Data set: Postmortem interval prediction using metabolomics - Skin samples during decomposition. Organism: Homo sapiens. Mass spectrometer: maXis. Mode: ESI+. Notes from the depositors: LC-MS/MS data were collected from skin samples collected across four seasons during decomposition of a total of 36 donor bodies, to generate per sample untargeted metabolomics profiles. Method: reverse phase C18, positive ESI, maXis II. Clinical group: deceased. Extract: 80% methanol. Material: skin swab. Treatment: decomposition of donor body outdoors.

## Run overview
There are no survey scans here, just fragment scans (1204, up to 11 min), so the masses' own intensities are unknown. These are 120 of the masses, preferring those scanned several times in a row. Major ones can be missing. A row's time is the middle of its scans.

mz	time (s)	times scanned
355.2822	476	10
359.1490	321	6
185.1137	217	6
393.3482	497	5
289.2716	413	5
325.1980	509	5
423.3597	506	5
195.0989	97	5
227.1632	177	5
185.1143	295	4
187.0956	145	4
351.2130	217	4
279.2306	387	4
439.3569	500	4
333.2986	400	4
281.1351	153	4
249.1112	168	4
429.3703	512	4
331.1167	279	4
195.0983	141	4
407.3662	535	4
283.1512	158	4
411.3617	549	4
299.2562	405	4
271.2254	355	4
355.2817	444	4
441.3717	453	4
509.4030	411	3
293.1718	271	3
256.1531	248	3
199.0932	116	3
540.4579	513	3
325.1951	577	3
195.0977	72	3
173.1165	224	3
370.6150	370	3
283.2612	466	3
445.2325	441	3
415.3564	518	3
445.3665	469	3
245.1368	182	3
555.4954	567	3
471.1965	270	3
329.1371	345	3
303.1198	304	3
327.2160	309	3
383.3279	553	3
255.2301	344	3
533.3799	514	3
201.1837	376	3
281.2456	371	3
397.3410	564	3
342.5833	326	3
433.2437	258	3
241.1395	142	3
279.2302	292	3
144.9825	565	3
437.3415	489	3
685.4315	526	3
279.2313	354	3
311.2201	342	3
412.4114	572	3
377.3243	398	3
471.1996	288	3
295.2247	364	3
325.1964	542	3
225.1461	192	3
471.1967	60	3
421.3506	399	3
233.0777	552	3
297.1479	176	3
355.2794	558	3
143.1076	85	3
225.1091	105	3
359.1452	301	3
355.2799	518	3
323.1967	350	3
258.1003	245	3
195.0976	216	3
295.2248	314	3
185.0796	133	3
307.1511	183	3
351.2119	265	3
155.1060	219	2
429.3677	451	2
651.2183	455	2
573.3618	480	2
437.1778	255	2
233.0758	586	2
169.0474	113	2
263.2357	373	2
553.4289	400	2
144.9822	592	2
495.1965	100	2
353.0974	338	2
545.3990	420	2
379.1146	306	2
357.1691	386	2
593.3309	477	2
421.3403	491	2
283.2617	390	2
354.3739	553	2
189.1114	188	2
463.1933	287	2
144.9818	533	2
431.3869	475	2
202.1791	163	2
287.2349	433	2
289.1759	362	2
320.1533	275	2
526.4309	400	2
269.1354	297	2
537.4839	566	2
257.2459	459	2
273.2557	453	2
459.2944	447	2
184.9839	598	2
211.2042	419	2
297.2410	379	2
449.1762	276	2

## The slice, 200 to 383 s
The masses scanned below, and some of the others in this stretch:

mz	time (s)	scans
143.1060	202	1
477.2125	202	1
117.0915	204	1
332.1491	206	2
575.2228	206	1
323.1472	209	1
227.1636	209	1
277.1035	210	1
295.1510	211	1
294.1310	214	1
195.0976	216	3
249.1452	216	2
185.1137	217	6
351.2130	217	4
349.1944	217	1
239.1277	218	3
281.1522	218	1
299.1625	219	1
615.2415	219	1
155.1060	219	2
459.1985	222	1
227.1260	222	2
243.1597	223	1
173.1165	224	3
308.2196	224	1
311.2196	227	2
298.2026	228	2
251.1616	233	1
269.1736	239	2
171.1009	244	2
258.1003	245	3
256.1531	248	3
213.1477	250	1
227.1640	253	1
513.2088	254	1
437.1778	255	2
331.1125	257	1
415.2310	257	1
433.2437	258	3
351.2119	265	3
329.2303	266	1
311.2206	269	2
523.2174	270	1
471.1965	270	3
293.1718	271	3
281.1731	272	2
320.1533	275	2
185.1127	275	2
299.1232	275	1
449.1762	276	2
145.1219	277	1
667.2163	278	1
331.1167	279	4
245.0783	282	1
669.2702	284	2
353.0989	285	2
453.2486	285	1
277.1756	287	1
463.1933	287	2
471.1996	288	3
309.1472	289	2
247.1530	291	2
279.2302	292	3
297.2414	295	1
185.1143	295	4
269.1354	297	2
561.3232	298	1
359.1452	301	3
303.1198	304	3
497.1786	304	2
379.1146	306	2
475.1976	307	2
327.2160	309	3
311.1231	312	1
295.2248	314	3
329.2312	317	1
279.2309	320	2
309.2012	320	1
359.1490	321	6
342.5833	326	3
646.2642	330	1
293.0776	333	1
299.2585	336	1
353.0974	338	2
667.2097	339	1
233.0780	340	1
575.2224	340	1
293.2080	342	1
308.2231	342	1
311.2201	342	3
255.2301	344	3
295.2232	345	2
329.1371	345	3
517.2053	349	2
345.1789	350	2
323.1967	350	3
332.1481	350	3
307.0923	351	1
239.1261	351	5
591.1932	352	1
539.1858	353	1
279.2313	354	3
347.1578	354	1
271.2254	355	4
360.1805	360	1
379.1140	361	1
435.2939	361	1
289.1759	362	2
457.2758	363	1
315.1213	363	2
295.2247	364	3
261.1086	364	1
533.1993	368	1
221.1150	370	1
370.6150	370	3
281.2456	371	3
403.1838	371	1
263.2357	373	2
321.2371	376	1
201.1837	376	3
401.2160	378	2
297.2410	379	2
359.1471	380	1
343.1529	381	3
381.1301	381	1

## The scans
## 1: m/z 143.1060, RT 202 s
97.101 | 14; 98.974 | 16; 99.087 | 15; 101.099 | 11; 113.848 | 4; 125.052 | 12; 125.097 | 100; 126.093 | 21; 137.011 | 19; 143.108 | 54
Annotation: Ion C8H15O2+, likely [M+H]+ of C8H14O2; structure open. A better scan would help confirm this. Estimated probability 0.84.
Peak formulas, by exact mass:
  143.108 = C8H15O2+ (precursor)
  125.097 = C8H13O+
  97.101 = C7H13+
Ranked candidates for C8H14O2 [M+H]+:
  16% CCCC1CCCC(=O)O1
  12% gamma-Octanolactone, CCCCC1CCC(=O)O1
  3% 3,6,6-trimethyloxan-2-one, CC1CCC(C)(C)OC1=O
  69% none of these

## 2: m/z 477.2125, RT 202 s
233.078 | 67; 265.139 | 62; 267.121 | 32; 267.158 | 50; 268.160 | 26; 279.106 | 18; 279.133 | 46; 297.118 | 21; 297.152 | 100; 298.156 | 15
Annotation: Ion C25H33O9+, likely [M+H]+ of C25H32O9; structure open. A better scan would help confirm this. Estimated probability 0.72.
Peak formulas, by exact mass:
  297.152 = C19H21O3+
  297.118 = C11H21O9+
  279.106 = C11H19O8+
  267.158 = C15H23O4+
  267.121 = C14H19O5+

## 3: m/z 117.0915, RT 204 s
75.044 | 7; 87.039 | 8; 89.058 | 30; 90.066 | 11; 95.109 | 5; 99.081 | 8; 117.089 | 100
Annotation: Precursor loses H2O to 99.081. Formula candidates: C6H13O2+ 0.70. Top candidate: [M+H]+ of C6H12O2. Under C6H13O2+: peaks explained: 99.081 C6H11O+, 89.058 C4H9O2+, 75.044 C3H7O2+. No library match.

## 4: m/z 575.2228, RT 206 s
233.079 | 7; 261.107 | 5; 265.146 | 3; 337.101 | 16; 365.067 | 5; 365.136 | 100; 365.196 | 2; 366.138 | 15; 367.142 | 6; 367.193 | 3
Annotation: Ion C31H36NaO9+, likely [M+Na]+ of C31H36O9; structure open. A better scan would help confirm this. Estimated probability 0.74.
Peak formulas, by exact mass:
  337.101 = C18H18NaO5+
  261.107 = C13H18NaO4+

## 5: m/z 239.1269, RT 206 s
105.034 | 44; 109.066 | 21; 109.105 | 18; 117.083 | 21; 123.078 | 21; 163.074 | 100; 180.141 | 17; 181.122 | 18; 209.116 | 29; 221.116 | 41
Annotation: Tentative composition C13H19O4+. Estimated probability 0.63.
Peak formulas, by exact mass:
  221.116 = C13H17O3+
  209.116 = C12H17O3+
  181.122 = C11H17O2+
  163.074 = C10H11O2+
  109.066 = C7H9O+
  105.034 = C7H5O+

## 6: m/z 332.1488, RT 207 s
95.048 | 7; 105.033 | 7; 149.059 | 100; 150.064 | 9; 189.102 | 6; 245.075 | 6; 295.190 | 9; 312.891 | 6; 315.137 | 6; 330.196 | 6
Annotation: Tentative composition C18H22NO5+. Estimated probability 0.60.
Peak formulas, by exact mass:
  149.059 = C9H9O2+
  105.033 = C7H5O+
  95.048 = C6H7O+

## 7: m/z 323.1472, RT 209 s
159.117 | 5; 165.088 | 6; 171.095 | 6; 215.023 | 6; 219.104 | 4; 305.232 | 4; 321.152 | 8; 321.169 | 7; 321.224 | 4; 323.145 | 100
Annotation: Tentative composition C15H24NaO6+. The call may need more than this one scan.

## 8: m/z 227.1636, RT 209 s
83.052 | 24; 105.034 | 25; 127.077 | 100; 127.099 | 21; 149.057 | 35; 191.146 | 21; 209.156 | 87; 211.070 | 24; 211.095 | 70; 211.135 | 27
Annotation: Ion formula C13H23O3+; adduct and structure open.

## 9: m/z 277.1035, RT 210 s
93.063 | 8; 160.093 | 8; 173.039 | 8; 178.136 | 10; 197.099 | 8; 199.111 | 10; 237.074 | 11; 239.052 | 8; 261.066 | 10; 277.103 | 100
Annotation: Tentative composition C13H18NaO5+. Another ion of the same compound would help confirm this.

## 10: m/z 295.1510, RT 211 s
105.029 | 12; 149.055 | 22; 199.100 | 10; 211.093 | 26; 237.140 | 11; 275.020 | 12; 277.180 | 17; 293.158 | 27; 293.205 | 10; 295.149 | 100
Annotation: Tentative composition C14H24NaO5+. Another ion of the same compound would help confirm this.

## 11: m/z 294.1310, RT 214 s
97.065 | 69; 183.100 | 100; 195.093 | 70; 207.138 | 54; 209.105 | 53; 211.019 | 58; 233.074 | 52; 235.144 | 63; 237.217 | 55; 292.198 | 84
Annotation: Tentative composition C13H21NNaO5+. Another ion of the same compound would help confirm this.

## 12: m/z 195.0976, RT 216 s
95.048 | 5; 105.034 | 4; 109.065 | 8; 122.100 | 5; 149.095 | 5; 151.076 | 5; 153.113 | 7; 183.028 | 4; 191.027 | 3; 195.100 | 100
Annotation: Tentative composition C9H16NaO3+. Another ion of the same compound would help confirm this.

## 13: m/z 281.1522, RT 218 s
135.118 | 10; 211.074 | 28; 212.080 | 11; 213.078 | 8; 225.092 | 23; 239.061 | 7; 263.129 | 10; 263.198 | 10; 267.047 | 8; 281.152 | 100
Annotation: Tentative composition C19H21O2+.

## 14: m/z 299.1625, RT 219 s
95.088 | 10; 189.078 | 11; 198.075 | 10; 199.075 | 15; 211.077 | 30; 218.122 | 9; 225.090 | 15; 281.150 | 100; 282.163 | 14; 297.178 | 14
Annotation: Tentative composition C19H23O3+. A better scan would help confirm this.

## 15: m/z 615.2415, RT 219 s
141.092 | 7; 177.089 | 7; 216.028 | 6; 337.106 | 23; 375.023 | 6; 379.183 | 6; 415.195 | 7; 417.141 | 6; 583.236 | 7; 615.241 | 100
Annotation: Formula: undetermined. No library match.

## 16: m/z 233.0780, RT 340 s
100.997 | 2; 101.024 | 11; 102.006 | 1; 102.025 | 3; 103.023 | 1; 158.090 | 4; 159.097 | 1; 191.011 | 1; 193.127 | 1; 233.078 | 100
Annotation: Tentative composition C11H14NaO4+. Another ion of the same compound would help confirm this.

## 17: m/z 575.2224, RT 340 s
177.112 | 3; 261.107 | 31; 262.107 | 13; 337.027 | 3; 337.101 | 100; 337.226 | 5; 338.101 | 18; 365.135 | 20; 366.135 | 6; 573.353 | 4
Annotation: Tentative composition C31H36NaO9+. Some main peaks are unassigned, so the spectrum may be mixed.

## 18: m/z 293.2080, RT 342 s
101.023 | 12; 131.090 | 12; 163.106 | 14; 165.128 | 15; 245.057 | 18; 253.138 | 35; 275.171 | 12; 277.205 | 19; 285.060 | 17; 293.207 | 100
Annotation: Fragments with one fitting formula: 163.106 C6H15N2O3+. Formula: undetermined. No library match.

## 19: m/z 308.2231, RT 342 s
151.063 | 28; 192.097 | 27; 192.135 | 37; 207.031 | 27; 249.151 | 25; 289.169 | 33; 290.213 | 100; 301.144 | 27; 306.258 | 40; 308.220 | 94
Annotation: Ion formula C18H30NO3+; adduct and structure open. A better scan would help confirm this.

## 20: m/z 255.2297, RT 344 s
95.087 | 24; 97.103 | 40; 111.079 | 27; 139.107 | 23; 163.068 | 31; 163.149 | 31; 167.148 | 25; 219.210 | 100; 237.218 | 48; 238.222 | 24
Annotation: Tentative composition C16H31O2+.

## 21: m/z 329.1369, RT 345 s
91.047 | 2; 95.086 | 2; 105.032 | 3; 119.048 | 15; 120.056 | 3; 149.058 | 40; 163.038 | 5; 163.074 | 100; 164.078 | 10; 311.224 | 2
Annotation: [M+H]+ of C19H20O5; best candidate, uncertain: 2-(2-benzoyloxyethoxy)ethyl 4-methylbenzoate, Cc1ccc(C(=O)OCCOCCOC(=O)c2ccccc2)cc1. Estimated probability 0.60. Likely class: Benzene and substituted derivatives.
Peak formulas, by exact mass:
  163.074 = C10H11O2+
  163.038 = C9H7O3+
  149.058 = C9H9O2+
  119.048 = C8H7O+
Ranked candidates for C19H20O5 [M+H]+:
  60% 2-(2-benzoyloxyethoxy)ethyl 4-methylbenzoate, Cc1ccc(C(=O)OCCOCCOC(=O)c2ccccc2)cc1
  40% none of these

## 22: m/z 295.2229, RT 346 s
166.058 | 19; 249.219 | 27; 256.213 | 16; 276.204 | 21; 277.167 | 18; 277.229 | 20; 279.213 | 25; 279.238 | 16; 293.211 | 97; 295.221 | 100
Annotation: Precursor loses CH2O2 to 249.219. Formula candidates: C18H31O3+ 0.17. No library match.

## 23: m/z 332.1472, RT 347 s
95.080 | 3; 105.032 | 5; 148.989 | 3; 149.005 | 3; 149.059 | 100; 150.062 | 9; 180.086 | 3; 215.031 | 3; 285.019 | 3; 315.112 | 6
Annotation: Ion formula C18H22NO5+; adduct and structure open. A better scan would help confirm this. Estimated probability 0.90.
Peak formulas, by exact mass:
  149.059 = C9H9O2+
  105.032 = C7H5O+

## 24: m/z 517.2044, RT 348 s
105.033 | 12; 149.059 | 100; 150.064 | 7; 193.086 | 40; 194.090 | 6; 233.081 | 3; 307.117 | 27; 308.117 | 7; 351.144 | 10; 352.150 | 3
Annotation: Tentative composition C27H33O10+. Estimated probability 0.90. Likely class: Benzene and substituted derivatives.
Peak formulas, by exact mass:
  351.144 = C18H23O7+
  307.117 = C16H19O6+
  193.086 = C11H13O3+
  149.059 = C9H9O2+
  105.033 = C7H5O+
Ranked candidates for C27H32O10 [M+H]+:
  15% O=C(CCCC(=O)OCCOCCOC(=O)c1ccccc1)OCCOCCOC(=O)c1ccccc1 (in silico)
  3% CC(C)(C(=O)OCCOCCOC(=O)c1ccccc1)C(=O)OCCOCCOC(=O)c1ccccc1 (in silico)
  82% none of these

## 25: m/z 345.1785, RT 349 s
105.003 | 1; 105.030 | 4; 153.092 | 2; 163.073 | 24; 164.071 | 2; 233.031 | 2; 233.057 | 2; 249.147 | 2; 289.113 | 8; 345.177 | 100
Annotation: Ion C19H25N2O4+, likely [M+H]+ of C19H24N2O4; structure open. A better scan would help confirm this. Estimated probability 0.72.
Peak formulas, by exact mass:
  345.177 = C19H25N2O4+ (precursor)
  249.147 = C15H21O3+
  233.057 = C11H9N2O4+
  164.071 = C9H10NO2+
  163.073 = C5H11N2O4+
  153.092 = C9H13O2+
  105.030 = C2H5N2O3+

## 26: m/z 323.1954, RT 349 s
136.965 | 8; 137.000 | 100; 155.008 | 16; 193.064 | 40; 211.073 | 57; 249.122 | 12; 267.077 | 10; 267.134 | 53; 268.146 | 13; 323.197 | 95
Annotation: Tentative composition C15H32O5P+. Estimated probability 0.66.
Peak formulas, by exact mass:
  323.197 = C15H32O5P+ (precursor)
  267.134 = C11H24O5P+
  211.073 = C7H16O5P+
  193.064 = C7H14O4P+
  137.000 = C3H6O4P+
Ranked candidates for C15H31O5P [M+H]+:
  42% butyl 3-dibutoxyphosphorylpropanoate, CCCCOC(=O)CCP(=O)(OCCCC)OCCCC
  7% butyl 2-dibutoxyphosphorylpropanoate, CCCCOC(=O)C(C)P(=O)(OCCCC)OCCCC
  51% none of these

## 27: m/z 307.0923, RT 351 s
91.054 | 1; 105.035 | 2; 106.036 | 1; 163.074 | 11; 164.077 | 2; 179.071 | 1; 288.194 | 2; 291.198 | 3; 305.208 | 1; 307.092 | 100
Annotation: Tentative composition C17H16NaO4+. A better scan would help confirm this.

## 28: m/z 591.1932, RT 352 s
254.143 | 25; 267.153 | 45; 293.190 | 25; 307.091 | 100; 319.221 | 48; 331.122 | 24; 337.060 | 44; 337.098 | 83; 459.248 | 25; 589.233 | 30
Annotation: Ion formula C34H32NaO8+; adduct and structure open. A better scan would help confirm this. Some main peaks are unassigned, so the spectrum may be mixed.

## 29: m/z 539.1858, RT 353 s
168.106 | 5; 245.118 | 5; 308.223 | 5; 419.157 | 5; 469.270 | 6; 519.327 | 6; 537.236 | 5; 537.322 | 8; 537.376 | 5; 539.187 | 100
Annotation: Tentative composition C27H32NaO10+. Another ion of the same compound would help confirm this.

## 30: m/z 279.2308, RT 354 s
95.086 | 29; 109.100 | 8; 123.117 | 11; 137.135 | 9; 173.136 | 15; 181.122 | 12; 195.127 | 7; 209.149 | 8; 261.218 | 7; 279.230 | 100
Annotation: Ion formula C18H31O2+; adduct and structure open.

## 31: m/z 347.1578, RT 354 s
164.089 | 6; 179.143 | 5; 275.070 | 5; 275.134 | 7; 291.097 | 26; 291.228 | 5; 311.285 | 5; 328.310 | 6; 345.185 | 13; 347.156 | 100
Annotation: Tentative composition C14H29NaO6P+. Another ion of the same compound would help confirm this.

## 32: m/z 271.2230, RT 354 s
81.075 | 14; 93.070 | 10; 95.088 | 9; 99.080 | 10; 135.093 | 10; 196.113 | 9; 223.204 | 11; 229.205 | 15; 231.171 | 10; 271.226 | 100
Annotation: Tentative composition C16H31O3+. A better scan would help confirm this.

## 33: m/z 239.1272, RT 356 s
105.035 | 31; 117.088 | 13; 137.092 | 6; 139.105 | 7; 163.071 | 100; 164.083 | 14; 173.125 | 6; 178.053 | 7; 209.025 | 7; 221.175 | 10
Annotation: Ion formula C13H19O4+; adduct and structure open. A better scan would help confirm this. Some main peaks are unassigned, so the spectrum may be mixed.

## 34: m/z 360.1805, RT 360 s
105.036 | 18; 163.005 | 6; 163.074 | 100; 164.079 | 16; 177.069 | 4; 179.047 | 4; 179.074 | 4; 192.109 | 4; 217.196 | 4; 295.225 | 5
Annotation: [M+NH4]+ of C20H22O5; probably Di(propylene glycol) dibenzoate, CC(COCC(C)OC(=O)c1ccccc1)OC(=O)c1ccccc1 or a near isomer. Estimated probability 0.79. Likely class: Benzene and substituted derivatives. A better scan would help confirm this.
Peak formulas, by exact mass:
  177.069 = C14H9+
  163.074 = C10H11O2+
Ranked candidates for C20H22O5 [M+NH4]+:
  46% Di(propylene glycol) dibenzoate, CC(COCC(C)OC(=O)c1ccccc1)OC(=O)c1ccccc1
  19% 2-(2-benzoyloxypropoxy)propyl benzoate, CC(COC(=O)c1ccccc1)OCC(C)OC(=O)c1ccccc1
  9% 2-(1-benzoyloxypropan-2-yloxy)propyl benzoate, CC(COC(=O)c1ccccc1)OC(C)COC(=O)c1ccccc1
  8% 3-(3-benzoyloxypropoxy)propyl benzoate, O=C(OCCCOCCCOC(=O)c1ccccc1)c1ccccc1
  18% none of these

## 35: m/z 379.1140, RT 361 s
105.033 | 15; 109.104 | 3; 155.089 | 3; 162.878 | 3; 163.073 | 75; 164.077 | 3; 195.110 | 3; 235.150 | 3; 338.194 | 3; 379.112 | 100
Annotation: Tentative composition C20H20NaO6+. A better scan would help confirm this. Estimated probability 0.77.
Peak formulas, by exact mass:
  379.112 = C20H20NaO6+ (precursor)
  163.073 = C8H12NaO2+

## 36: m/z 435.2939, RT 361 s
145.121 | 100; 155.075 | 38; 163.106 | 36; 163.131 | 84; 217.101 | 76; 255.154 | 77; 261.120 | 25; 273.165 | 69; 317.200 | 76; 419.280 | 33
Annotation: Tentatively Bis[2-(2-butoxyethoxy)ethyl] hexandioate, CCCCOCCOCCOC(=O)CCCCC(=O)OCCOCCOCCCC or a related isomer (C22H42O8, [M+H]+). Some main peaks are unassigned, so the spectrum may be mixed.

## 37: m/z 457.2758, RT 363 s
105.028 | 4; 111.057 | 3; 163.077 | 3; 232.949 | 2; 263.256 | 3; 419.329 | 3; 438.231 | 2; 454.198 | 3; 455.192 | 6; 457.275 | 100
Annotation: Elutes with scan 36, and together they fit one molecule, C22H42O8, as [M+H]+ there and [M+Na]+ here. That would make the ion C22H42NaO8+.

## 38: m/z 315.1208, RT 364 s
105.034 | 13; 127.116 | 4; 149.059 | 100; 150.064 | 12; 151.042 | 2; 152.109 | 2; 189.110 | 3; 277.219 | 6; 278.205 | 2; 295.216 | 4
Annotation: Tentatively Diethylene glycol dibenzoate, O=C(OCCOCCOC(=O)c1ccccc1)c1ccccc1 or a related isomer (C18H18O5, [M+H]+). A better scan would help confirm this. Estimated probability 0.53.
Peak formulas, by exact mass:
  149.059 = C9H9O2+
  105.034 = C7H5O+
Ranked candidates for C18H18O5 [M+H]+:
  44% Diethylene glycol dibenzoate, O=C(OCCOCCOC(=O)c1ccccc1)c1ccccc1
  56% none of these

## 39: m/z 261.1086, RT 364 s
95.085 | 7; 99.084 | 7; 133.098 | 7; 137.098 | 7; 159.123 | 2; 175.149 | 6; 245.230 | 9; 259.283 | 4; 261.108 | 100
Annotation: Ion formula C13H18NaO4+; adduct and structure open. Another ion of the same compound would help confirm this.

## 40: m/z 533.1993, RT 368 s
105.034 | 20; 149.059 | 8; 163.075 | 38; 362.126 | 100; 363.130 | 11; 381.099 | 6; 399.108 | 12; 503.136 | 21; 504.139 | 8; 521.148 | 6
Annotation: [M+H]+ of C26H25FN8O4; best candidate, uncertain: C#CCN(Cc1cc2c(=O)[nH]c(C)nc2cc1C)c1ccc(C(=O)NC(CCc2nn[nH]n2)C(=O)O)c(F)c1. A better scan would help confirm this. Estimated probability 0.70.
Ranked candidates for C26H25FN8O4 [M+H]+:
  70% C#CCN(Cc1cc2c(=O)[nH]c(C)nc2cc1C)c1ccc(C(=O)NC(CCc2nn[nH]n2)C(=O)O)c(F)c1
  30% none of these

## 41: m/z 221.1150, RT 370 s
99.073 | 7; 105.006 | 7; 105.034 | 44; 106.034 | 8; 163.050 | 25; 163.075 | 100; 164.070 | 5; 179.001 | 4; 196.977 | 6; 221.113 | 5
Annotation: Ion formula C13H17O3+; adduct and structure open. A better scan would help confirm this. Estimated probability 0.97.
Peak formulas, by exact mass:
  163.075 = C10H11O2+
  105.034 = C7H5O+

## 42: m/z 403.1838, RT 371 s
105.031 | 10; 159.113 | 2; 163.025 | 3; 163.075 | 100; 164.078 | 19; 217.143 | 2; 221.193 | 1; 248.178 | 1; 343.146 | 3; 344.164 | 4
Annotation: Tentative composition C21H27N2O6+. Estimated probability 0.73.
Peak formulas, by exact mass:
  163.075 = C10H11O2+
  105.031 = C2H5N2O3+

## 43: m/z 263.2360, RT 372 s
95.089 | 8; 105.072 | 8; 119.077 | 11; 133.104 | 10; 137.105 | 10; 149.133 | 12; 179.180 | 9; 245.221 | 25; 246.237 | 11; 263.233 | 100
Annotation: Fragments with one fitting formula: 149.133 C11H17+. Formula: undetermined. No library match.

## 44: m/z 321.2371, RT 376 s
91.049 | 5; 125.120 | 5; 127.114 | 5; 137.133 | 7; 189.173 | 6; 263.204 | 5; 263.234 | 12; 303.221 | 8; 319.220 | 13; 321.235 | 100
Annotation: Fragments with one fitting formula: 137.133 C10H17+. Formula: undetermined. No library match.

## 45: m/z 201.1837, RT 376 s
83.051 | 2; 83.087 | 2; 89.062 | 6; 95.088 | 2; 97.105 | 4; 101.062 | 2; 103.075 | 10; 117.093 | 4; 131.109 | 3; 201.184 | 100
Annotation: Ion formula C12H25O2+; adduct and structure open.

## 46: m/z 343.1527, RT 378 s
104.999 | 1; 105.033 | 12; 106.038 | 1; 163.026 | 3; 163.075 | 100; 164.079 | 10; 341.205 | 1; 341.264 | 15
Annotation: [M+H]+ of C20H22O5; best candidate, uncertain: Di(propylene glycol) dibenzoate, CC(COCC(C)OC(=O)c1ccccc1)OC(=O)c1ccccc1. Estimated probability 0.61. Likely class: Benzene and substituted derivatives.
Peak formulas, by exact mass:
  163.075 = C10H11O2+
  105.033 = C7H5O+
Ranked candidates for C20H22O5 [M+H]+:
  61% Di(propylene glycol) dibenzoate, CC(COCC(C)OC(=O)c1ccccc1)OC(=O)c1ccccc1
  11% 2-(2-benzoyloxypropoxy)propyl benzoate, CC(COC(=O)c1ccccc1)OCC(C)OC(=O)c1ccccc1
  10% 3-(3-benzoyloxypropoxy)propyl benzoate, O=C(OCCCOCCCOC(=O)c1ccccc1)c1ccccc1
  9% 2-(1-benzoyloxypropan-2-yloxy)propyl benzoate, CC(COC(=O)c1ccccc1)OC(C)COC(=O)c1ccccc1
  9% none of these

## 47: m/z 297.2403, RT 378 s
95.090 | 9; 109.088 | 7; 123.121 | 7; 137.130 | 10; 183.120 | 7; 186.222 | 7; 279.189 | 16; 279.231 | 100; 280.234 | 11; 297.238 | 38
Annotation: Tentative composition C18H33O3+. Estimated probability 0.69.
Peak formulas, by exact mass:
  279.231 = C18H31O2+

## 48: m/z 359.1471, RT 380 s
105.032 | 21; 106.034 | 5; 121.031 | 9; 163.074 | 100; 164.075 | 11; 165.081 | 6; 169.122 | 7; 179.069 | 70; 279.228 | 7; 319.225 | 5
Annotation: Ion C20H23O6+, likely [M+H]+ of C20H22O6; structure open. A better scan would help confirm this. Estimated probability 0.75.
Peak formulas, by exact mass:
  179.069 = C10H11O3+
  169.122 = C10H17O2+
  163.074 = C10H11O2+
  105.032 = C7H5O+

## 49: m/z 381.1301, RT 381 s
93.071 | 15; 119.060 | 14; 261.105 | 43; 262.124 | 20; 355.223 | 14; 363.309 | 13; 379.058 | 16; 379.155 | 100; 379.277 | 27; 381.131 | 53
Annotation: Comes out with scan 48, and together they fit one molecule, C20H22O6, as [M+H]+ there and [M+Na]+ here. That would make the ion C20H22NaO6+.

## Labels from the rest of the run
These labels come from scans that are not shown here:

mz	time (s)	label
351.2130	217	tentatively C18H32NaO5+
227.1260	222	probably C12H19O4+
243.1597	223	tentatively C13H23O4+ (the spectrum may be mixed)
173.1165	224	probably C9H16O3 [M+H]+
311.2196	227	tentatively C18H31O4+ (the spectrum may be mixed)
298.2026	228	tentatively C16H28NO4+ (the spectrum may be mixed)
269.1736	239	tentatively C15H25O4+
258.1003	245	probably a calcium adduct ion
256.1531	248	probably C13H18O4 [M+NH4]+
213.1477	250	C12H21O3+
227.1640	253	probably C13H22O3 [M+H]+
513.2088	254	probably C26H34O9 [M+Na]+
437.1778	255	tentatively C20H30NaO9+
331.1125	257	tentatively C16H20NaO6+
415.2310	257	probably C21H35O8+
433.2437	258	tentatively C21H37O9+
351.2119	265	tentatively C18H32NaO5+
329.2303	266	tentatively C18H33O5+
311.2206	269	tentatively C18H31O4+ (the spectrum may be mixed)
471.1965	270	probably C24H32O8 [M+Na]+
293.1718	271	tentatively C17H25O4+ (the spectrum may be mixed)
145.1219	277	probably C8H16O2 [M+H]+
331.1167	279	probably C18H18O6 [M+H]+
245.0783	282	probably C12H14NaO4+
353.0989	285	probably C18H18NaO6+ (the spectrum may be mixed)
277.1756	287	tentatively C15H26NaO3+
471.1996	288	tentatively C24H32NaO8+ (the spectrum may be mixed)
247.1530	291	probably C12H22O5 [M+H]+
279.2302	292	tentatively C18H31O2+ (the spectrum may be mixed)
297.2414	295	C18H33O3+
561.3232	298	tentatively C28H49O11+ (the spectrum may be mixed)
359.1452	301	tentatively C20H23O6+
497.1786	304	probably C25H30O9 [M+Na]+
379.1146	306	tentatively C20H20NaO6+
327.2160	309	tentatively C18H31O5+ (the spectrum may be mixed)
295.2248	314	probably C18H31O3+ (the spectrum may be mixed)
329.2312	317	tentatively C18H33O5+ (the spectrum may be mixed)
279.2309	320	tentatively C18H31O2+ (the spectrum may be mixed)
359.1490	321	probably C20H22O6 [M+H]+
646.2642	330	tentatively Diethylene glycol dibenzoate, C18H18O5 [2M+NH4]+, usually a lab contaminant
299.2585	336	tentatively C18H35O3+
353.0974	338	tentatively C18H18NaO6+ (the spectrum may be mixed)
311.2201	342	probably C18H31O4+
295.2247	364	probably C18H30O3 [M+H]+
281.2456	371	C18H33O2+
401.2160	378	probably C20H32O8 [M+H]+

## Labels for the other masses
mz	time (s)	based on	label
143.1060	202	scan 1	probably C8H14O2 [M+H]+
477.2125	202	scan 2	probably C25H32O9 [M+H]+
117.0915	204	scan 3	unassigned
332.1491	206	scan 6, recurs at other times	tentatively C18H22NO5+ (perhaps background, or a peak's tail)
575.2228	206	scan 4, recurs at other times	probably C31H36O9 [M+Na]+ (perhaps background, or a peak's tail)
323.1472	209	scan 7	tentatively C15H24NaO6+
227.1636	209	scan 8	probably C13H23O3+
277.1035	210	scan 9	tentatively C13H18NaO5+
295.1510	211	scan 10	tentatively C14H24NaO5+
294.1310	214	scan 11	tentatively C13H21NNaO5+
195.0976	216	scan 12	tentatively C9H16NaO3+
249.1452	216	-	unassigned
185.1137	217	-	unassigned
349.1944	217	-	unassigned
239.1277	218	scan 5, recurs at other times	tentatively C13H19O4+ (perhaps background, or a peak's tail)
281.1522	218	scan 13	tentatively C19H21O2+
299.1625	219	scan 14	tentatively C19H23O3+
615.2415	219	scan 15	unassigned
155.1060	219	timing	probably [M+H-H2O]+ of the molecule that gives 173.1165 (C9H16O3)
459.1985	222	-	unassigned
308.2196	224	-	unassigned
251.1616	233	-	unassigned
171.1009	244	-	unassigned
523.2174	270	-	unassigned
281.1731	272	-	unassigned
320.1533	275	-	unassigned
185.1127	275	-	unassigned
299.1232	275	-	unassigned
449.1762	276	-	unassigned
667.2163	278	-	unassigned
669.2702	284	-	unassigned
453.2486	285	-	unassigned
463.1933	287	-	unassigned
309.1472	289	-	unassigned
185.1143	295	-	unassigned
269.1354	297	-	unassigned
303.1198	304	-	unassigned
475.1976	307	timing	probably [M+H]+ of the molecule that gives 497.1786 (C25H30O9)
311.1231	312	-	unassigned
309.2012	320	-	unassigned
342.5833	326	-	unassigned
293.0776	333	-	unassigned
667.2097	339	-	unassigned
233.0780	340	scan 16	tentatively C11H14NaO4+
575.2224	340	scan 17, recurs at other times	tentatively C31H36NaO9+ (the spectrum may be mixed) (perhaps background, or a peak's tail)
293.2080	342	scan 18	unassigned
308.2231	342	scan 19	probably C18H30NO3+
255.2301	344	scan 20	tentatively C16H31O2+
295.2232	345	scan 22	unassigned
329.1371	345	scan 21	tentatively 2-(2-benzoyloxyethoxy)ethyl 4-methylbenzoate, C19H20O5 [M+H]+, usually a lab contaminant
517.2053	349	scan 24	tentatively C27H33O10+
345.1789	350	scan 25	probably C19H24N2O4 [M+H]+
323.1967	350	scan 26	tentatively C15H32O5P+
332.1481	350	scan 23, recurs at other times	probably C18H22NO5+ (perhaps background, or a peak's tail)
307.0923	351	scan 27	tentatively C17H16NaO4+
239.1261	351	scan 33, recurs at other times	probably C13H19O4+ (the spectrum may be mixed) (perhaps background, or a peak's tail)
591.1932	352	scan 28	probably C34H32NaO8+ (the spectrum may be mixed)
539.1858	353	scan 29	tentatively C27H32NaO10+
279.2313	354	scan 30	probably C18H31O2+
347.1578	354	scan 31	tentatively C14H29NaO6P+
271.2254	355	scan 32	tentatively C16H31O3+
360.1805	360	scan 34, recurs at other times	likely Di(propylene glycol) dibenzoate or an isomer, C20H22O5 [M+NH4]+, usually a lab contaminant (perhaps background, or a peak's tail)
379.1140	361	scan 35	tentatively C20H20NaO6+
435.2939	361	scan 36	tentatively Bis[2-(2-butoxyethoxy)ethyl] hexandioate or an isomer, C22H42O8 [M+H]+ (the spectrum may be mixed), usually a lab contaminant
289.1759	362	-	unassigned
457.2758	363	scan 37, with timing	probably [M+Na]+ of the molecule that gives 435.2939 (tentatively Bis[2-(2-butoxyethoxy)ethyl] hexandioate or an isomer), usually a lab contaminant
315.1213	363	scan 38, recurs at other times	tentatively Diethylene glycol dibenzoate or an isomer, C18H18O5 [M+H]+, usually a lab contaminant (perhaps background, or a peak's tail)
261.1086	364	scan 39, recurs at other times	probably C13H18NaO4+ (perhaps background, or a peak's tail)
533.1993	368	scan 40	tentatively C#CCN(Cc1cc2c(=O)[nH]c(C)nc2cc1C)c1ccc(C(=O)NC(CCc2nn[nH]n2)C(=O)O)c(F)c1, C26H25FN8O4 [M+H]+
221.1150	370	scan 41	probably C13H17O3+
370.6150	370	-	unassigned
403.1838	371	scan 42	tentatively C21H27N2O6+
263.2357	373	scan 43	unassigned
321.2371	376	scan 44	unassigned
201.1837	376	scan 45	probably C12H25O2+
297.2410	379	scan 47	tentatively C18H33O3+
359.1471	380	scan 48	probably C20H22O6 [M+H]+
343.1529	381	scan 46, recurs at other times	tentatively Di(propylene glycol) dibenzoate, C20H22O5 [M+H]+, usually a lab contaminant (perhaps background, or a peak's tail)
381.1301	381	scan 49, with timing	probably [M+Na]+ of the molecule that gives 359.1471 (C20H22O6)

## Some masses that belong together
- At 224 s, 2 masses probably come from one molecule, C9H16O3: 173.1165 [M+H]+ and 155.1060 [M+H-H2O]+.
- At 304 s, 2 masses probably come from one molecule, C25H30O9: 497.1786 [M+Na]+ and 475.1976 [M+H]+.
- At 361 s, 2 masses probably come from one molecule, tentatively Bis[2-(2-butoxyethoxy)ethyl] hexandioate or an isomer (C22H42O8), usually a lab contaminant: 435.2939 [M+H]+ and 457.2758 [M+Na]+.
- At 380 s, 2 masses probably come from one molecule, C20H22O6: 359.1471 [M+H]+ and 381.1301 [M+Na]+.